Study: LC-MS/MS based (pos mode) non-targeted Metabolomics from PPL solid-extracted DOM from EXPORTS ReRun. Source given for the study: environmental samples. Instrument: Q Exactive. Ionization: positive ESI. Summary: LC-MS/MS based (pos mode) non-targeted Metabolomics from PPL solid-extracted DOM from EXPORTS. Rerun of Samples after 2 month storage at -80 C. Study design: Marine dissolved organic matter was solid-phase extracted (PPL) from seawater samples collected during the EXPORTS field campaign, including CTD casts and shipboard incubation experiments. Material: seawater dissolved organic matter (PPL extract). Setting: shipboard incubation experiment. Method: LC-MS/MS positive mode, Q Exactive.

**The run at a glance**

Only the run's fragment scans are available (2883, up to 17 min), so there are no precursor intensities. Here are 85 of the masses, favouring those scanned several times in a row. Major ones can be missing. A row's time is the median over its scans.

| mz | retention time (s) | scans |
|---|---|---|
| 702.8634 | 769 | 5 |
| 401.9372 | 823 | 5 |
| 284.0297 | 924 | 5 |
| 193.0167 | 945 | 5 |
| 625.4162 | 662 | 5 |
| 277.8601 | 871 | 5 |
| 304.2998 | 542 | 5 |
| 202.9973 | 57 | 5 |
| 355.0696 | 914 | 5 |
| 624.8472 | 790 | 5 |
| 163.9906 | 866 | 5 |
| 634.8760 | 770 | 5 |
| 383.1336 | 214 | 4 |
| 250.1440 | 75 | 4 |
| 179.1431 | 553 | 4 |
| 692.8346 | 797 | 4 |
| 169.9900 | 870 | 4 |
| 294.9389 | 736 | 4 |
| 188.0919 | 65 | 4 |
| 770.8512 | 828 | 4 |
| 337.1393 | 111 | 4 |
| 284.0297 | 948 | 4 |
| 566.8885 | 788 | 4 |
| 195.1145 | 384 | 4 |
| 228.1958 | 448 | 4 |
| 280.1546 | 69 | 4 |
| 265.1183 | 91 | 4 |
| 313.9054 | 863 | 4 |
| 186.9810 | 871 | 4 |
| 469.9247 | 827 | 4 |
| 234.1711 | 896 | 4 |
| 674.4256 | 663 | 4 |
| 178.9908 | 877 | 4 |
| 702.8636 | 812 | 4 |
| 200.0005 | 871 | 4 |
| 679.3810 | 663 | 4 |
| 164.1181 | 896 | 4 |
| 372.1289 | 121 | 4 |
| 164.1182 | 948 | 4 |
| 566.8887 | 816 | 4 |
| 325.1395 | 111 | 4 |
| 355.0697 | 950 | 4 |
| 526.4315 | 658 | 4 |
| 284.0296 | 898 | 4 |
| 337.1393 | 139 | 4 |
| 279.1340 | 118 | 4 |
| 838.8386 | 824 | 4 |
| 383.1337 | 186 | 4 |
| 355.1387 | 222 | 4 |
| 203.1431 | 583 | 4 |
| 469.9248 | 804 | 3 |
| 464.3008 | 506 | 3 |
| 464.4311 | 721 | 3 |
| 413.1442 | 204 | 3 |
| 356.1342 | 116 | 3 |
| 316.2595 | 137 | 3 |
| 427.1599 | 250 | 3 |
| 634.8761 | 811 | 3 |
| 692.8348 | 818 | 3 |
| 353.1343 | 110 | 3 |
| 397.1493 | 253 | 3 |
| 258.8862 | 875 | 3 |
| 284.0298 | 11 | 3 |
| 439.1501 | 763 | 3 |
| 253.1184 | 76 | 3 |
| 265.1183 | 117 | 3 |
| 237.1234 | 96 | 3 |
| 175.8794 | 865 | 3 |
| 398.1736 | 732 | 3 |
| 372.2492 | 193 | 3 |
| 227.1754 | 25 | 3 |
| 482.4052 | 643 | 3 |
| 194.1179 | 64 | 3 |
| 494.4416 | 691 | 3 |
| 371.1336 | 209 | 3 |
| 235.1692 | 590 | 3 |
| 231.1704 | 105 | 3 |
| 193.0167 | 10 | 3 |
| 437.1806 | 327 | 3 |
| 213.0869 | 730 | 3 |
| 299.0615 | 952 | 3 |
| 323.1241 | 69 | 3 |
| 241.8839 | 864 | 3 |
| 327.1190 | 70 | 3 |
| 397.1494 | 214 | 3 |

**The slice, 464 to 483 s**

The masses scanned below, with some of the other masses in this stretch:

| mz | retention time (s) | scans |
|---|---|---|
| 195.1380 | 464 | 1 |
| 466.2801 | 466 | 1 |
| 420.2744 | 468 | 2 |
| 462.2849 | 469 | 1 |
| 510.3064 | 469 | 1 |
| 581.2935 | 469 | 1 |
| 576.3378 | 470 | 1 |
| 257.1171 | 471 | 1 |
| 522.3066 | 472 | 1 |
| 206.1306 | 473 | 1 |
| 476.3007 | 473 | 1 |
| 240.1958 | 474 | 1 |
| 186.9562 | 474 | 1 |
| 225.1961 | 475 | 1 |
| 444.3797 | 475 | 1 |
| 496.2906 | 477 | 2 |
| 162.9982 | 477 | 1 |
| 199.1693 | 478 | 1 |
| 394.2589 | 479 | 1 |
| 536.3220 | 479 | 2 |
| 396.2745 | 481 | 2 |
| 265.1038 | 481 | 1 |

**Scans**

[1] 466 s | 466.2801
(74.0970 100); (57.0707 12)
Best ion formula, uncertain: C25H40NO7+. This ion alone may not settle the call. Confidence 0.68.
Annotated peaks:
  57.0707 C4H9+
  74.0970 C4H12N+

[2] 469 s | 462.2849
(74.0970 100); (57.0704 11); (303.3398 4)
Best ion formula, uncertain: C26H40NO6+. This scan alone may not settle the call. Confidence 0.73.
Annotated peaks:
  57.0704 C4H9+
  74.0970 C4H12N+

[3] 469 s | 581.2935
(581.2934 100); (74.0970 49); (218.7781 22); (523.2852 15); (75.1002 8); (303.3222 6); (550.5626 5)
Composition C28H46NaO11+; not identified further. This ion alone may not settle the call.

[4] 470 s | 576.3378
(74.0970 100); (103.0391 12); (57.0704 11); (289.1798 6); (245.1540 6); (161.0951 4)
Composition C28H50NO11+; not identified further. This scan alone may not settle the call. Confidence 0.93.
Annotated peaks:
  57.0704 C4H9+
  103.0391 C4H7O3+
  245.1540 C16H21O2+
  289.1798 C18H25O3+

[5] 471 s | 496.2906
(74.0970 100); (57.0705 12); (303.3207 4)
Candidate ion formulas, none certain: C26H42NO8+ 0.38. Low-mass fragments fit 74.0970 C4H12N+, 57.0705 C4H9+.

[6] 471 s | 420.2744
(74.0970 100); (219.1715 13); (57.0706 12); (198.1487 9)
Best ion formula, uncertain: C24H38NO5+. This ion alone may not settle the call. Confidence 0.68.
Annotated peaks:
  57.0706 C4H9+
  74.0970 C4H12N+
  198.1487 C11H20NO2+

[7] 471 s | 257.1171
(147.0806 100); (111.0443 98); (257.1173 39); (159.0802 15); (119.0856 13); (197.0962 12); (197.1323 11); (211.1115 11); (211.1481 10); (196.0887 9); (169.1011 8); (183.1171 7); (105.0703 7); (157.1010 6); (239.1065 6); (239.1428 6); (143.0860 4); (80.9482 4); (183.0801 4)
Composition C16H17O3+; not identified further. Confidence 0.99.
Annotated peaks:
  105.0703 C8H9+ (loss of C8H8O3)
  111.0443 C6H7O2+ (loss of C10H10O)
  119.0856 C9H11+ (loss of C7H6O3)
  143.0860 C11H11+ (loss of C5H6O3)
  147.0806 C10H11O+ (loss of C6H6O2)
  157.1010 C12H13+ (loss of C4H4O3)
  159.0802 C11H11O+ (loss of C5H6O2)
  169.1011 C13H13+ (loss of C3H4O3)
  183.0801 C13H11O+ (loss of C3H6O2)
  183.1171 C14H15+ (loss of C2H2O3)
  197.0962 C14H13O+ (loss of C2H4O2)
  211.1115 C15H15O+ (loss of CH2O2)
  239.1065 C16H15O2+ (loss of H2O)
  257.1173 C16H17O3+ precursor

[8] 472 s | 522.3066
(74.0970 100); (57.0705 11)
Best ion formula, uncertain: C28H44NO8+. Confidence 0.53.
Annotated peaks:
  57.0705 C4H9+
  74.0970 C4H12N+

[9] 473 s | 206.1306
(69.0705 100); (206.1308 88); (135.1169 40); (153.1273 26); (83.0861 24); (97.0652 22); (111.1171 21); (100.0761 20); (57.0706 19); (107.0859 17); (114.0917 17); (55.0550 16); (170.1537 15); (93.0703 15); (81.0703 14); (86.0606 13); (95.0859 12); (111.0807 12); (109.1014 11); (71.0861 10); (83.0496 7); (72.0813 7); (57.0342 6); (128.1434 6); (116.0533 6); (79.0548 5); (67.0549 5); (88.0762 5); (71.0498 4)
Precursor loses HCl to 170.1537. Low-mass fragments fit 153.1273 C10H17O+, 135.1169 C10H15+, 128.1434 C8H18N+, 114.0917 C6H12NO+, 111.1171 C8H15+, 111.0807 C7H11O+, 109.1014 C8H13+, 107.0859 C8H11+, 100.0761 C5H10NO+, 97.0652 C6H9O+, 95.0859 C7H11+, 93.0703 C7H9+, 86.0606 C4H8NO+, 83.0861 C6H11+, 83.0496 C5H7O+, 81.0703 C6H9+, 79.0548 C6H7+, 72.0813 C4H10N+, 71.0861 C5H11+, 69.0705 C5H9+.

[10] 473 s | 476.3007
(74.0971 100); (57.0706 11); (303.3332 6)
Best ion formula, uncertain: C27H42NO6+. This scan alone may not settle the call. Confidence 0.73.
Annotated peaks:
  57.0706 C4H9+
  74.0971 C4H12N+

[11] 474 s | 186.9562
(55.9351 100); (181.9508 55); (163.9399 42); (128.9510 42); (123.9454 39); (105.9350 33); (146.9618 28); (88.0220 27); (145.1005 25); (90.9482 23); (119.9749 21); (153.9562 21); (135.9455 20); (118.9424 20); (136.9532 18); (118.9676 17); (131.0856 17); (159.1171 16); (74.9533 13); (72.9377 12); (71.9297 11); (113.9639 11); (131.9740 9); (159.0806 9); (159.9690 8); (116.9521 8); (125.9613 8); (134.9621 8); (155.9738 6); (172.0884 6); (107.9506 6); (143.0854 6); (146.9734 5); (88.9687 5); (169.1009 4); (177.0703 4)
Likely inorganic or metal-containing ion. Confidence 0.80.

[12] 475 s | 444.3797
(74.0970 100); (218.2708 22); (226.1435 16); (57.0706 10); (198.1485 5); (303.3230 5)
Candidate ion formulas, none certain: C24H50N3O4+ 0.08. Low-mass fragments fit 74.0970 C4H12N+.

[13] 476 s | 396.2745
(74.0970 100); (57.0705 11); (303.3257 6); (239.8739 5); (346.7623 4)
Composition C22H38NO5+; not identified further. Confidence 0.99.
Annotated peaks:
  57.0705 C4H9+
  74.0970 C4H12N+

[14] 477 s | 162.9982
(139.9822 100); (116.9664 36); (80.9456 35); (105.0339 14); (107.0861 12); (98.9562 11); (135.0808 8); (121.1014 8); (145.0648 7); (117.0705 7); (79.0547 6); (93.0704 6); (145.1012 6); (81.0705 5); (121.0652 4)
Likely inorganic or metal-containing ion. This scan alone may not settle the call. Confidence 0.78.

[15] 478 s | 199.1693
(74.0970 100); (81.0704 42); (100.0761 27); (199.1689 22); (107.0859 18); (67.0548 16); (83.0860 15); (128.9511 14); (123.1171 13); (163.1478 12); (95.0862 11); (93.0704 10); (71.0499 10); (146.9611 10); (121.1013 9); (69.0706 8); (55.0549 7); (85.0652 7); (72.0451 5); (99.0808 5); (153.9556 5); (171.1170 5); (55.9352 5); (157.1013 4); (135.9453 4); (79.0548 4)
Composition C12H23O2+; not identified further.

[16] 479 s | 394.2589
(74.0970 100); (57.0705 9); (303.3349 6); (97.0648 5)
Composition C22H36NO5+; not identified further. Confidence 0.99.
Annotated peaks:
  57.0705 C4H9+
  74.0970 C4H12N+
  97.0648 C6H9O+

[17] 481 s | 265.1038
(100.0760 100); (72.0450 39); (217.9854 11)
Candidate ion formulas, none certain: C10H21N2O2S2+ 0.16. Low-mass fragments fit 100.0760 C5H10NO+, 72.0450 C3H6NO+.

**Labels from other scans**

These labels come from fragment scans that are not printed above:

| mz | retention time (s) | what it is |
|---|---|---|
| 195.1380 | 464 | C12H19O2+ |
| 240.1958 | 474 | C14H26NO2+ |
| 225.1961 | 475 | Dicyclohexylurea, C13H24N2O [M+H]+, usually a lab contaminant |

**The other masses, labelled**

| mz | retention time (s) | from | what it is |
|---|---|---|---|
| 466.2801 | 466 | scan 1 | tentatively C25H40NO7+ |
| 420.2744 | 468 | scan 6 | tentatively C24H38NO5+ |
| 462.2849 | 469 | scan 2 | tentatively C26H40NO6+ |
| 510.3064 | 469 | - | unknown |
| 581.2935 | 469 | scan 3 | probably C28H46NaO11+ |
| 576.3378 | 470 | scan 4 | probably C28H50NO11+ |
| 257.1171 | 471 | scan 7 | C16H17O3+ |
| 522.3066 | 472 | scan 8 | tentatively C28H44NO8+ |
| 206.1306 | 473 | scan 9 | unknown |
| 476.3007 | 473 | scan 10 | tentatively C27H42NO6+ |
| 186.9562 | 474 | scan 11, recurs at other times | probably an inorganic or metal-containing ion (perhaps background, or a peak's tail) |
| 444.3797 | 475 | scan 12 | unknown |
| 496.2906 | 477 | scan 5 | unknown |
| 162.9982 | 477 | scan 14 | probably an inorganic or metal-containing ion |
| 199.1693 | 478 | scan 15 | probably C12H23O2+ |
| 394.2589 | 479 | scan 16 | C22H36NO5+ |
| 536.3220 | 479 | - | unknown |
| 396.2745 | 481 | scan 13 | C22H38NO5+ |
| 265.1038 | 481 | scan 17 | unknown |